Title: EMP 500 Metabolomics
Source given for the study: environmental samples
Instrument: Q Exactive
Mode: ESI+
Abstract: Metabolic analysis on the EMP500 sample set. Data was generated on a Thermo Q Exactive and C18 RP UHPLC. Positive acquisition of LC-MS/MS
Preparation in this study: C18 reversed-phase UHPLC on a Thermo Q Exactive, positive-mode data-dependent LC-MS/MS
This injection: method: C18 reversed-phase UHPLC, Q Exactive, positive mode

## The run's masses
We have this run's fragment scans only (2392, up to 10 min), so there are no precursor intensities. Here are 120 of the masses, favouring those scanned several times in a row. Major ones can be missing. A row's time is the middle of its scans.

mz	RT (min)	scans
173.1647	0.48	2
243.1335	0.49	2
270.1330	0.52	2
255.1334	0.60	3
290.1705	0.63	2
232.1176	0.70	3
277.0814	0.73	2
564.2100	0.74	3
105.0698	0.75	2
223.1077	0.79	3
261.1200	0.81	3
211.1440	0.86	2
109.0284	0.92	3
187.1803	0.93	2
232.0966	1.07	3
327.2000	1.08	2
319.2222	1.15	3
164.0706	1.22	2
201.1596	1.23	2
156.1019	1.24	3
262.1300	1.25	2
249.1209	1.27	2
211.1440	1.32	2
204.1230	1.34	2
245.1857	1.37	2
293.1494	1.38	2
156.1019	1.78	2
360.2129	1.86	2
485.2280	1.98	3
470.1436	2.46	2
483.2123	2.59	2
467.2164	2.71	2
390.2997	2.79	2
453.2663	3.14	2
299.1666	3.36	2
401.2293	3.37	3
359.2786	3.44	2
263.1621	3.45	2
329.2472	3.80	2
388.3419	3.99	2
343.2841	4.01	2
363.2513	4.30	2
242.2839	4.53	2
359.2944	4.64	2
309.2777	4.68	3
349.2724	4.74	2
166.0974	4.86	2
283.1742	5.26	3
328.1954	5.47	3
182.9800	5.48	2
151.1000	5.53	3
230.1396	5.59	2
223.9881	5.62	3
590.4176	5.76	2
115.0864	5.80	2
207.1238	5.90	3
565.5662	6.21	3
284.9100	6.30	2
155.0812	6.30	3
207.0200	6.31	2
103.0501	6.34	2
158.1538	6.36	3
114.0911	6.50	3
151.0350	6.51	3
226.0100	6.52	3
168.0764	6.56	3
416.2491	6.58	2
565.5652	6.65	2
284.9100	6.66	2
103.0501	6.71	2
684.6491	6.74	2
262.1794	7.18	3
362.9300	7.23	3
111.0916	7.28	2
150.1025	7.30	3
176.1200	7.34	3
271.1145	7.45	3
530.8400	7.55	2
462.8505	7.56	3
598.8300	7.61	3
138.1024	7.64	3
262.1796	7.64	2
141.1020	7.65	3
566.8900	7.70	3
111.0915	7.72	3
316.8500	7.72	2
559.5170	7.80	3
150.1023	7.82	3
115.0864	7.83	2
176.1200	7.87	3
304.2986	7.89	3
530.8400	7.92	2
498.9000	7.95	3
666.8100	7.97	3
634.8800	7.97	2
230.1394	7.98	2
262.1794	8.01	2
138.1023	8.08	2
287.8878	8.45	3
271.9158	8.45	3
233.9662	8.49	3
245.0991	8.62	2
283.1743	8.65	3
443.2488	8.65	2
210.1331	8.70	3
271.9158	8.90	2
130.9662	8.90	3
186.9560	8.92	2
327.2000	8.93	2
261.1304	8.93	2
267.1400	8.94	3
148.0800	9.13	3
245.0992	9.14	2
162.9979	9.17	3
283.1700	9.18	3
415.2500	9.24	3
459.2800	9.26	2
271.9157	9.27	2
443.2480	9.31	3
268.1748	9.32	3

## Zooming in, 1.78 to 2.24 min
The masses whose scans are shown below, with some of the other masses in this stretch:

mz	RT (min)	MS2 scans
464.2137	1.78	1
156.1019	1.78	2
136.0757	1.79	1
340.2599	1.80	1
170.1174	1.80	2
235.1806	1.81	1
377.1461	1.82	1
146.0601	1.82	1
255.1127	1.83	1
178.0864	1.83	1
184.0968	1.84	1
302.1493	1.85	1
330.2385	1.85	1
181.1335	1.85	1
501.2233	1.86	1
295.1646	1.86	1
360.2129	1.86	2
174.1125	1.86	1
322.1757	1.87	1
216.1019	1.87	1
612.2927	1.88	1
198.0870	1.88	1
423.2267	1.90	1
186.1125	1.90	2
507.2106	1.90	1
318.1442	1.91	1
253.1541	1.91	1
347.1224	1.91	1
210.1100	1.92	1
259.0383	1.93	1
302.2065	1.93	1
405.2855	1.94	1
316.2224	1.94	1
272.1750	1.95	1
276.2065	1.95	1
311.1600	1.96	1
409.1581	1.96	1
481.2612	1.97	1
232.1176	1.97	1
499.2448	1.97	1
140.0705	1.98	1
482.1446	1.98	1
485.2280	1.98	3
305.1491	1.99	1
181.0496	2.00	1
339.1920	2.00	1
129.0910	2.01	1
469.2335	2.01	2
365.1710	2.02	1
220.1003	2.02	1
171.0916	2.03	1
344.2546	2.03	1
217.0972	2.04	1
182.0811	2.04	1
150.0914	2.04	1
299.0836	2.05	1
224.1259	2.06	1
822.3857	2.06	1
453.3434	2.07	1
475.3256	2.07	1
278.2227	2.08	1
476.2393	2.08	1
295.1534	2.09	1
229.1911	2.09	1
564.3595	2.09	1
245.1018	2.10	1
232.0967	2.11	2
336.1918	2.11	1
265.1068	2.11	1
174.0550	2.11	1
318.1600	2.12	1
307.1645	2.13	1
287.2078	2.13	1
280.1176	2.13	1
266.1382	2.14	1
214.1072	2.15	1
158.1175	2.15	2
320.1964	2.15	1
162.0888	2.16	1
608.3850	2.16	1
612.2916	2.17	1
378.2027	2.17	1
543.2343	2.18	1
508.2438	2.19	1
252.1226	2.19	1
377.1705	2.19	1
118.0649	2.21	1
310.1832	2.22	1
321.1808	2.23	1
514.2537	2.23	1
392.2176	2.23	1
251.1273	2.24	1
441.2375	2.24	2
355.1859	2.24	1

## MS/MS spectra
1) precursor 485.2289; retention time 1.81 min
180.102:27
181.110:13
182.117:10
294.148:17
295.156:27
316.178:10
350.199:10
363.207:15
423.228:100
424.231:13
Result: Formula candidates: C26H33N2O7+ 0.11. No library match.

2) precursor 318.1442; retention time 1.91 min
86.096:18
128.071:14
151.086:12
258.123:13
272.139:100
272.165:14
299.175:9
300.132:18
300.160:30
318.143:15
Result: Ion C16H20N3O4+, likely [M+H]+ of C16H19N3O4; structure open.
Peak assignments: 86.096 C5H12N+; 128.071 C6H10NO2+; 151.086 C8H11N2O+; 258.123 C14H16N3O2+; 272.139 C15H18N3O2+; 318.143 C16H20N3O4+ (precursor)

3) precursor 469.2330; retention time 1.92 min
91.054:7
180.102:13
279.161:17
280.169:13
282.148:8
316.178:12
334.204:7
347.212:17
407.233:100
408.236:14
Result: Formula candidates: C26H33N2O6+ 0.73. If right, neutral C26H32N2O6, [M+H]+. Under C26H33N2O6+: assigned ions: 407.233 C25H31N2O3+, 347.212 C23H27N2O+, 282.148 C18H20NO2+, 280.169 C19H22NO+, 180.102 C10H14NO2+, 91.054 C7H7+. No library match.

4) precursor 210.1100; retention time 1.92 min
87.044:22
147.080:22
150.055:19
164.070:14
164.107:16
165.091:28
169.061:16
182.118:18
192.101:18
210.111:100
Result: The ion is C9H17NNaO3+. Another ion of the same compound would help confirm this.

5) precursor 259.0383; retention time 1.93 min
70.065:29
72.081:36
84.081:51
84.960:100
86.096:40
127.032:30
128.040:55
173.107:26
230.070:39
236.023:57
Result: Low-mass fragments fit 84.081 C5H10N+, 70.065 C4H8N+. No confident formula. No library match.

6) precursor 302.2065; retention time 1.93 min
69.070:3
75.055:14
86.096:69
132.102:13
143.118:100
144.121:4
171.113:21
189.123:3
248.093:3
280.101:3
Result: Ion C14H28N3O4+, likely [M+H]+ of C14H27N3O4; structure open.
Peak assignments: 75.055 C2H7N2O+; 86.096 C5H12N+; 132.102 C6H14NO2+; 143.118 C7H15N2O+; 171.113 C8H15N2O2+
Ranked candidates for C14H27N3O4 [M+H]+: Gly-Ile-Ile, CCC(C)C(NC(=O)C(NC(=O)CN)C(C)CC)C(=O)O 17%; Gly-Leu-Ile, CCC(C)C(NC(=O)C(CC(C)C)NC(=O)CN)C(=O)O 5%; Gly-Ile-Leu, CCC(C)C(NC(=O)CN)C(=O)NC(CC(C)C)C(=O)O 4%; other 74%

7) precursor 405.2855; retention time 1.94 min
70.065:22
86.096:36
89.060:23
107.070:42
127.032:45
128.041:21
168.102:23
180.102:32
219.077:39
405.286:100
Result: Ion formula probably C22H37N4O3+. This scan alone may not settle the call.
Peak assignments: 70.065 C4H8N+; 86.096 C5H12N+; 107.070 C4H11O3+; 168.102 C9H14NO2+; 180.102 C10H14NO2+; 219.077 C11H11N2O3+; 405.286 C22H37N4O3+ (precursor)

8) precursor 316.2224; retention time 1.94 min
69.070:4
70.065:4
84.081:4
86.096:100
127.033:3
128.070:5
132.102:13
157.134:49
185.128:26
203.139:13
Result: Ion C15H30N3O4+, likely [M+H]+ of C15H29N3O4; structure open.
Peak assignments: 70.065 C4H8N+; 84.081 C5H10N+; 86.096 C5H12N+; 128.070 C6H10NO2+; 132.102 C6H14NO2+; 157.134 C8H17N2O+; 185.128 C9H17N2O2+; 203.139 C9H19N2O3+
Ranked candidates for C15H29N3O4 [M+H]+: Ala-Ile-Ile, CCC(C)C(NC(=O)C(NC(=O)C(C)N)C(C)CC)C(=O)O 8%; Ala-Ile-Leu, CCC(C)C(NC(=O)C(C)N)C(=O)NC(CC(C)C)C(=O)O 6%; Ala-Leu-Ile, CCC(C)C(NC(=O)C(CC(C)C)NC(=O)C(C)N)C(=O)O 5%; Ala-Leu-Leu, CC(C)CC(NC(=O)C(CC(C)C)NC(=O)C(C)N)C(=O)O 3%; other 78%

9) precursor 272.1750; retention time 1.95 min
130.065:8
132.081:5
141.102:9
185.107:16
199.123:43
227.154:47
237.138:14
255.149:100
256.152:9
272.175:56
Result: The ion is C16H22N3O+.
Peak assignments: 130.065 C9H8N+; 132.081 C9H10N+; 141.102 C7H13N2O+; 185.107 C12H13N2+; 199.123 C13H15N2+; 227.154 C15H19N2+; 237.138 C16H17N2+; 255.149 C16H19N2O+; 272.175 C16H22N3O+ (precursor)

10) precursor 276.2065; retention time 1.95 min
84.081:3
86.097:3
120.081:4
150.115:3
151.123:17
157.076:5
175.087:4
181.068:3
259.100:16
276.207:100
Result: Low-mass fragments fit 151.123 C9H15N2+, 120.081 C8H10N+, 86.097 C5H12N+, 84.081 C5H10N+. No confident formula. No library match.

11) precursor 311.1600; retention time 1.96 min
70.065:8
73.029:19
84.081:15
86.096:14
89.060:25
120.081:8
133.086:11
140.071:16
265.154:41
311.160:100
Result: Ion C15H23N2O5+, likely [M+H]+ of C15H22N2O5; structure open.
Peak assignments: 70.065 C4H8N+; 73.029 C3H5O2+; 84.081 C5H10N+; 86.096 C5H12N+; 89.060 C4H9O2+; 120.081 C8H10N+; 133.086 C6H13O3+; 140.071 C7H10NO2+; 265.154 C14H21N2O3+; 311.160 C15H23N2O5+ (precursor)

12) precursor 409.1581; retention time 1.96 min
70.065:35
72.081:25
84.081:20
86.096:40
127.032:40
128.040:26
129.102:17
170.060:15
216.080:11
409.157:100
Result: Low-mass fragments fit 129.102 C6H13N2O+, 86.096 C5H12N+, 84.081 C5H10N+, 72.081 C4H10N+, 70.065 C4H8N+. Formula candidates: C23H25N2O3S+ 0.38. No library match.

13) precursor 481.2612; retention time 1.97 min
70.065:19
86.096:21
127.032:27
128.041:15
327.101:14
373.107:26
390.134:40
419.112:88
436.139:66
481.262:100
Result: Low-mass fragments fit 86.096 C5H12N+, 70.065 C4H8N+. No confident formula. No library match.

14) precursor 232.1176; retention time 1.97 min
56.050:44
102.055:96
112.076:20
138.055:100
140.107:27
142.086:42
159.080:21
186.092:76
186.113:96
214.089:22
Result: Ion C10H18NO5+, likely [M+H]+ of C10H17NO5; structure open. Likely class: Carboxylic acids and derivatives.
Peak assignments: 56.050 C3H6N+; 102.055 C4H8NO2+; 112.076 C6H10NO+; 138.055 C7H8NO2+; 140.107 C8H14NO+; 142.086 C7H12NO2+; 186.113 C9H16NO3+
Ranked candidates for C10H17NO5 [M+H]+: aminoadipic-acid-C4:0, CCCC(=O)NC(CCCC(=O)O)C(=O)O 4%; CCC(C)C(=O)C(=O)NC(C(=O)O)C(C)O (in silico) 4%; CC(C)CC(=O)C(=O)NC(C(=O)O)C(C)O (in silico) 4%; other 88%

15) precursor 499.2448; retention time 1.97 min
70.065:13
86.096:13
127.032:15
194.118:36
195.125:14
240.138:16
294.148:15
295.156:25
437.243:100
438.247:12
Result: Low-mass fragments fit 86.096 C5H12N+, 70.065 C4H8N+. Formula candidates: C28H39N2O2S2+ 0.13. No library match.

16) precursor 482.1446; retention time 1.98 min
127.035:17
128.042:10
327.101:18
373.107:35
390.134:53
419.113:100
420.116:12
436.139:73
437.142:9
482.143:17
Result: Ion formula probably C25H24NO9+. Likely class: Carboxylic acids and derivatives.
Peak assignments: 327.101 C22H15O3+; 373.107 C23H17O5+; 390.134 C23H20NO5+; 419.113 C24H19O7+; 436.139 C24H22NO7+; 482.143 C25H24NO9+ (precursor)

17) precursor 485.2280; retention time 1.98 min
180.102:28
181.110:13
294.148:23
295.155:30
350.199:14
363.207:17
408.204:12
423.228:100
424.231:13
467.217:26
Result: Level 4: C26H33N2O7+.
Peak assignments: 180.102 C10H14NO2+; 181.110 C10H15NO2+•; 294.148 C19H20NO2+; 295.155 C19H21NO2+•; 350.199 C22H26N2O2+•; 363.207 C23H27N2O2+; 408.204 C24H28N2O4+•; 423.228 C25H31N2O4+; 467.217 C26H31N2O6+

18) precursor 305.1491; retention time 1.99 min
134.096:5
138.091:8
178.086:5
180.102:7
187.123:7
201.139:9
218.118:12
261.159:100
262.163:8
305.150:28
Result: Ion formula probably C16H21N2O4+. This spectrum alone may not be enough to confirm it.
Peak assignments: 134.096 C9H12N+; 138.091 C8H12NO+; 178.086 C10H12NO2+; 180.102 C10H14NO2+; 187.123 C12H15N2+; 201.139 C13H17N2+; 218.118 C13H16NO2+; 261.159 C15H21N2O2+; 305.150 C16H21N2O4+ (precursor)

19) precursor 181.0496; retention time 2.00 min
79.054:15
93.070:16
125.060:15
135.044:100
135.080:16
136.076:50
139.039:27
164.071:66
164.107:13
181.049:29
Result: Ion C9H9O4+, likely [M+H]+ of C9H8O4; structure open.
Peak assignments: 79.054 C6H7+; 93.070 C7H9+; 125.060 C7H9O2+; 135.044 C8H7O2+; 139.039 C7H7O3+; 181.049 C9H9O4+ (precursor)

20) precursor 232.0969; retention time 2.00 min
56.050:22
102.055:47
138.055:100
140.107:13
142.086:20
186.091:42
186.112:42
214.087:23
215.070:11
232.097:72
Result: The ion is C13H14NO3+.
Peak assignments: 56.050 C3H6N+; 102.055 C4H8NO2+; 138.055 C7H8NO2+; 186.091 C12H12NO+; 214.087 C13H12NO2+; 215.070 C13H11O3+; 232.097 C13H14NO3+ (precursor)

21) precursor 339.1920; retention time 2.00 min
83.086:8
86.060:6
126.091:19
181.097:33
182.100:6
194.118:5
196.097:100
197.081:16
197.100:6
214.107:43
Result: Low-mass fragments fit 126.091 C7H12NO+, 86.060 C4H8NO+, 83.086 C6H11+. Formula candidates: C17H27N2O5+ 0.31. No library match.

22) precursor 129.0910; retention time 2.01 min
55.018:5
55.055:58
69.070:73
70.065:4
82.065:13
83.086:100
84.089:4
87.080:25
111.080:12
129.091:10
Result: Ion C7H13O2+, likely [M+H]+ of C7H12O2; structure open. Likely class: Lactones.
Peak assignments: 55.018 C3H3O+; 55.055 C4H7+; 69.070 C5H9+; 83.086 C6H11+; 87.080 C5H11O+; 111.080 C7H11O+; 129.091 C7H13O2+ (precursor)
Ranked candidates for C7H12O2 [M+H]+: CCC1CCCC(=O)O1 4%; 4-butan-2-yloxetan-2-one, CCC(C)C1CC(=O)O1 4%; CC1CCC(=O)OC1C 4%; other 88%

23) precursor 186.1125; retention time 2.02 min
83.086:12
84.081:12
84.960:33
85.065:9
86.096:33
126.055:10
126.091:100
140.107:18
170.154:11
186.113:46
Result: The ion is C9H16NO3+.
Peak assignments: 83.086 C6H11+; 84.081 C5H10N+; 85.065 C5H9O+; 86.096 C5H12N+; 126.055 C6H8NO2+; 126.091 C7H12NO+; 140.107 C8H14NO+; 186.113 C9H16NO3+ (precursor)

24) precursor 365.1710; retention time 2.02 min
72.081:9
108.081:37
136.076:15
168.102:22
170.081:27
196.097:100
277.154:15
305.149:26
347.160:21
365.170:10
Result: Ion formula probably C18H25N2O6+.
Peak assignments: 72.081 C4H10N+; 108.081 C7H10N+; 136.076 C8H10NO+; 168.102 C9H14NO2+; 170.081 C8H12NO3+; 196.097 C10H14NO3+; 277.154 C15H21N2O3+; 305.149 C16H21N2O4+; 347.160 C18H23N2O5+; 365.170 C18H25N2O6+ (precursor)

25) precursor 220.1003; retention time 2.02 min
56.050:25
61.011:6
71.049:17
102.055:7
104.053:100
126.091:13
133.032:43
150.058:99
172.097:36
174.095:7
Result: Neutral formula C9H17NO3S ([M+H]+); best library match Met-C4:0, SMILES CCCC(=O)NC(CCSC)C(=O)O.
Peak assignments: 56.050 C3H6N+; 61.011 C2H5S+; 71.049 C4H7O+ from *C(=O)CCC; 102.055 C4H8NO2+; 104.053 C4H10NS+; 126.091 C7H12NO+; 133.032 C5H9O2S+ from *C(CCSC)C(=O)O; 150.058 C5H12NO2S+ from *NC(CCSC)C(=O)O; 172.097 C8H14NO3+; 174.095 C8H16NOS+

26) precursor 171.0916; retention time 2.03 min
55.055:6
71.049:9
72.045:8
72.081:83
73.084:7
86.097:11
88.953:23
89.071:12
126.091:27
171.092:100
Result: Ion formula probably C11H11N2+.

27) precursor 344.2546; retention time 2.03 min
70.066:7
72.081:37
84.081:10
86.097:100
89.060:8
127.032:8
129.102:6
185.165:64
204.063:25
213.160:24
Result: Ion C17H34N3O4+, likely [M+H]+ of C17H33N3O4; structure open. Likely class: Polypeptides.
Peak assignments: 70.066 C4H8N+; 72.081 C4H10N+; 84.081 C5H10N+; 86.097 C5H12N+; 129.102 C6H13N2O+; 185.165 C10H21N2O+; 213.160 C11H21N2O2+
Ranked candidates for C17H33N3O4 [M+H]+: Val-Ile-Ile, CCC(C)C(NC(=O)C(NC(=O)C(N)C(C)C)C(C)CC)C(=O)O 6%; Val-Ile-Leu, CCC(C)C(NC(=O)C(N)C(C)C)C(=O)NC(CC(C)C)C(=O)O 4%; Val-Leu-Ile, CCC(C)C(NC(=O)C(CC(C)C)NC(=O)C(N)C(C)C)C(=O)O 3%; other 87%

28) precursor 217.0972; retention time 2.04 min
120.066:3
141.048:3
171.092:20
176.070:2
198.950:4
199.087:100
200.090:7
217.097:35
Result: Ion C12H13N2O2+, likely [M+H]+ of C12H12N2O2; structure open.
Peak assignments: 171.092 C11H11N2+; 199.087 C12H11N2O+; 217.097 C12H13N2O2+ (precursor)

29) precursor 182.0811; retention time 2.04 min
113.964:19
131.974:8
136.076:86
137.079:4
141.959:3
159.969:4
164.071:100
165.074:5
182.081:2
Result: Ion C9H12NO3+, likely [M+H]+ of C9H11NO3; structure open.
Peak assignments: 136.076 C8H10NO+; 164.071 C9H10NO2+; 182.081 C9H12NO3+ (precursor)

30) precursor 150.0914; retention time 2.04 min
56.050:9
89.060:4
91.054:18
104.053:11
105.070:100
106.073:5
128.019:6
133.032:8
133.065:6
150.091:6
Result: The ion is C9H12NO+. Likely class: Benzene and substituted derivatives.
Peak assignments: 56.050 C3H6N+; 91.054 C7H7+; 105.070 C8H9+; 133.065 C9H9O+; 150.091 C9H12NO+ (precursor)

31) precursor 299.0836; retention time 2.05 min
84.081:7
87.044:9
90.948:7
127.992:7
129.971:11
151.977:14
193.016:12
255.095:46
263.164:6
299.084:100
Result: Ion formula probably C16H15N2O2S+. This scan alone may not settle the call.
Peak assignments: 87.044 C4H7O2+; 127.992 C5H4O2S+•; 255.095 C15H15N2S+; 299.084 C16H15N2O2S+ (precursor)

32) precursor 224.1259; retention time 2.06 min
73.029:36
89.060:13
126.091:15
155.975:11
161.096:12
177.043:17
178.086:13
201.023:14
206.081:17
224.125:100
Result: Ion formula probably C10H19NNaO3+. Another ion of the same compound would help confirm this.

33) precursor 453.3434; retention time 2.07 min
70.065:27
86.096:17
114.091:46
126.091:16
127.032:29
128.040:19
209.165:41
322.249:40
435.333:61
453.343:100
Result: Ion formula probably C24H45N4O4+.
Peak assignments: 70.065 C4H8N+; 86.096 C5H12N+; 114.091 C6H12NO+; 126.091 C7H12NO+; 209.165 C12H21N2O+; 322.249 C18H32N3O2+; 435.333 C24H43N4O3+; 453.343 C24H45N4O4+ (precursor)

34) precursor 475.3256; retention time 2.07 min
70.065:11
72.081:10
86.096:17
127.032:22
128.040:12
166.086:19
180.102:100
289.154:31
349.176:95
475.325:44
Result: Low-mass fragments fit 86.096 C5H12N+, 72.081 C4H10N+, 70.065 C4H8N+. No confident formula. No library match.

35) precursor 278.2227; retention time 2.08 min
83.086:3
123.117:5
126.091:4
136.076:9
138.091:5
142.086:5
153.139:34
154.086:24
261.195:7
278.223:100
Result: Losses from the precursor: NH3 to 261.195. Low-mass fragments fit 153.139 C9H17N2+, 138.091 C8H12NO+, 136.076 C8H10NO+, 126.091 C7H12NO+, 123.117 C9H15+, 83.086 C6H11+. No confident formula. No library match.

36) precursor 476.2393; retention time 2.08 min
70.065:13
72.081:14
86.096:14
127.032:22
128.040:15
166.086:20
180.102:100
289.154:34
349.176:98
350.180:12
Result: Low-mass fragments fit 86.096 C5H12N+, 72.081 C4H10N+, 70.065 C4H8N+. Formula candidates: C25H38N3O2S2+ 0.12. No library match.

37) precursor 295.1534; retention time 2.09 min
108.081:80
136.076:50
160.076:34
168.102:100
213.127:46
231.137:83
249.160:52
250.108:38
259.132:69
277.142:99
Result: Losses from the precursor: H2O to 277.142, 2 H2O to 259.132, CH2O2 + H2O to 231.137. Low-mass fragments fit 136.076 C8H10NO+, 108.081 C7H10N+. No confident formula. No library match.

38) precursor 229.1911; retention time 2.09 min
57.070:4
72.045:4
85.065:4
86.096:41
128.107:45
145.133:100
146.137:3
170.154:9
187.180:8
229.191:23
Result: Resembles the [M+H]+ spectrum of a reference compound (CCC(=O)NCCCCCNC(C)=O, m/z 201.1598); the precursor differs by +C2H4. So [M+H]+ of C12H24N2O2.
Peak assignments: 72.045 C3H6NO+; 85.065 C5H9O+; 86.096 C5H12N+; 128.107 C7H14NO+; 145.133 C7H17N2O+; 170.154 C10H20NO+; 187.180 C10H23N2O+; 229.191 C12H25N2O2+ (precursor)

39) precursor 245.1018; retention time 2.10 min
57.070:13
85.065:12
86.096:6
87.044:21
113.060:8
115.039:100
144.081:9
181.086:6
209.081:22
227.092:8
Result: Ion formula probably C11H17O6+. Another ion of the same compound would help confirm this.
Peak assignments: 57.070 C4H9+; 85.065 C5H9O+; 87.044 C4H7O2+; 113.060 C6H9O2+; 115.039 C5H7O3+; 181.086 C10H13O3+; 209.081 C11H13O4+; 227.092 C11H15O5+

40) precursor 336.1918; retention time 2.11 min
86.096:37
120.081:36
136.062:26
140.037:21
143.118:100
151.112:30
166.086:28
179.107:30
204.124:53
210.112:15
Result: Ion C17H26N3O4+, likely [M+H]+ of C17H25N3O4; structure open.
Peak assignments: 86.096 C5H12N+; 120.081 C8H10N+; 143.118 C7H15N2O+; 151.112 C10H15O+; 166.086 C9H12NO2+; 179.107 C11H15O2+; 210.112 C11H16NO3+
Ranked candidates for C17H25N3O4 [M+H]+: Gly-Leu-Phe, CC(C)CC(NC(=O)CN)C(=O)NC(Cc1ccccc1)C(=O)O 21%; Leu-Gly-Phe, CC(C)CC(N)C(=O)NCC(=O)NC(Cc1ccccc1)C(=O)O 10%; Val-Ala-Phe, CC(NC(=O)C(N)C(C)C)C(=O)NC(Cc1ccccc1)C(=O)O 5%; Gly-Ile-Phe, CCC(C)C(NC(=O)CN)C(=O)NC(Cc1ccccc1)C(=O)O 5%; Ala-Val-Phe, CC(N)C(=O)NC(C(=O)NC(Cc1ccccc1)C(=O)O)C(C)C 3%; other 56%

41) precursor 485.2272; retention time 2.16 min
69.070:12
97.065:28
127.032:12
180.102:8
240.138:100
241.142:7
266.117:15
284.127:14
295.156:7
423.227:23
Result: Low-mass fragments fit 97.065 C6H9O+, 69.070 C5H9+. No confident formula. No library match.

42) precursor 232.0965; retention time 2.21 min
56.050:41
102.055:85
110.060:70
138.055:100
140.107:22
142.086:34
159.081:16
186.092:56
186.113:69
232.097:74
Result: The ion is C13H14NO3+.
Peak assignments: 56.050 C3H6N+; 102.055 C4H8NO2+; 110.060 C6H8NO+; 138.055 C7H8NO2+; 159.081 C11H11O+; 186.092 C12H12NO+; 232.097 C13H14NO3+ (precursor)

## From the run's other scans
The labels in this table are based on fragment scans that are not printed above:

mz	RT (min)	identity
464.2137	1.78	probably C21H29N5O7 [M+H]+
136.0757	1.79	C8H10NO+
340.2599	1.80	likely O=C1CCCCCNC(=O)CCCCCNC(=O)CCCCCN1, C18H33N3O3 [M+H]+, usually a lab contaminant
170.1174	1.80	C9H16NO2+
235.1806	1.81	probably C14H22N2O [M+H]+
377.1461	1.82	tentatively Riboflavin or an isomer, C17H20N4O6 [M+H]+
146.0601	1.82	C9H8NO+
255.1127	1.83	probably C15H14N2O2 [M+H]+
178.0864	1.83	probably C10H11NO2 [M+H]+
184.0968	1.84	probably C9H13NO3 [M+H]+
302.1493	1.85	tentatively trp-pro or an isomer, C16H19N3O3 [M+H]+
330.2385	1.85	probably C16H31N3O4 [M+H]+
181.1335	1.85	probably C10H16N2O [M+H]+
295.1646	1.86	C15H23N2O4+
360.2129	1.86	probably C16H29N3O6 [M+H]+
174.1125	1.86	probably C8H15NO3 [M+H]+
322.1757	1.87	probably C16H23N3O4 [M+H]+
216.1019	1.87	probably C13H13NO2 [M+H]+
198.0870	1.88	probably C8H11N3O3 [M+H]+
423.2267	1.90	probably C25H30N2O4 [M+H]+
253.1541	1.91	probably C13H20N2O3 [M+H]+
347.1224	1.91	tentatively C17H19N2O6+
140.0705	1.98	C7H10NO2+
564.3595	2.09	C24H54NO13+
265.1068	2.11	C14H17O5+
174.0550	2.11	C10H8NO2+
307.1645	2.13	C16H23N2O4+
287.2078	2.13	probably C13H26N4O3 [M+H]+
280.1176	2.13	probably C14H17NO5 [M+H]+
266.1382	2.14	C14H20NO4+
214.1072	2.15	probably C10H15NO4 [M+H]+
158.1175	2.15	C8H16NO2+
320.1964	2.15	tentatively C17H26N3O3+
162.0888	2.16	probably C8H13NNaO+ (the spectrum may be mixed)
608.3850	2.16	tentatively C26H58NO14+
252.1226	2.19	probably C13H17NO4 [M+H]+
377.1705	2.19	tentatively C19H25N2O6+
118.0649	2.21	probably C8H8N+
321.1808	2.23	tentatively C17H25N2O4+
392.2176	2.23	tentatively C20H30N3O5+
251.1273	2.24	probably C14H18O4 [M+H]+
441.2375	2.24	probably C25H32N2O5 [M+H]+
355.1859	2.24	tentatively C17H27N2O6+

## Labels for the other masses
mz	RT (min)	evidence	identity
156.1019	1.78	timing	probably [M+H-H2O]+ of the molecule that gives 174.1125 (C8H15NO3)
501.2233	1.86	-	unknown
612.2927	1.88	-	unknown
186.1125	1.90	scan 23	C9H16NO3+
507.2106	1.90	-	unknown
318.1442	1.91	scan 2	probably C16H19N3O4 [M+H]+
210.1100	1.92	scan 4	probably C9H17NNaO3+
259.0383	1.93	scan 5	unknown
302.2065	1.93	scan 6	probably C14H27N3O4 [M+H]+
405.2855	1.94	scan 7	tentatively C22H37N4O3+
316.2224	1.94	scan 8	probably C15H29N3O4 [M+H]+
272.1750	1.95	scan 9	C16H22N3O+
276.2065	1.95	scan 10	unknown
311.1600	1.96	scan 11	probably C15H22N2O5 [M+H]+
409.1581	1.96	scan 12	unknown
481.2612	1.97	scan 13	unknown
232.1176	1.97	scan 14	probably C10H17NO5 [M+H]+
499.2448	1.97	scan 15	unknown
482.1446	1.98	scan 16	tentatively C25H24NO9+
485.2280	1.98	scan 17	C26H33N2O7+
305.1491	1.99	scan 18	tentatively C16H21N2O4+
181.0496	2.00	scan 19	probably C9H8O4 [M+H]+
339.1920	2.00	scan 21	unknown
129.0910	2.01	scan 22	probably C7H12O2 [M+H]+
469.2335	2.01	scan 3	unknown
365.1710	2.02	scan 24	tentatively C18H25N2O6+
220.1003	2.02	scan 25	putatively Met-C4:0, C9H17NO3S [M+H]+
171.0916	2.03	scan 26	tentatively C11H11N2+
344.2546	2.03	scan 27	probably C17H33N3O4 [M+H]+
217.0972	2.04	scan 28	probably C12H12N2O2 [M+H]+
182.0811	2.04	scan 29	probably C9H11NO3 [M+H]+
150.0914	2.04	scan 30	C9H12NO+
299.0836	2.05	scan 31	tentatively C16H15N2O2S+
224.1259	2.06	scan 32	tentatively C10H19NNaO3+
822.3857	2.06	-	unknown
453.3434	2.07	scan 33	tentatively C24H45N4O4+
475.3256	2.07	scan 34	unknown
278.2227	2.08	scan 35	unknown
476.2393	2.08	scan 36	unknown
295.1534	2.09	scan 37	unknown
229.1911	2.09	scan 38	probably C12H24N2O2 [M+H]+
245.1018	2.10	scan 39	tentatively C11H17O6+
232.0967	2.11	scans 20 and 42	C13H14NO3+
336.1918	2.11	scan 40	probably C17H25N3O4 [M+H]+
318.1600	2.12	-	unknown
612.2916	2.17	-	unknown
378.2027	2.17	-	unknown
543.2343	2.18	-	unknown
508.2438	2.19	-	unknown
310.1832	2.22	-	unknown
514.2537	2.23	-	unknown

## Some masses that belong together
- At 1.86 min, 2 masses probably come from one molecule, C8H15NO3: 174.1125 [M+H]+ and 156.1019 [M+H-H2O]+.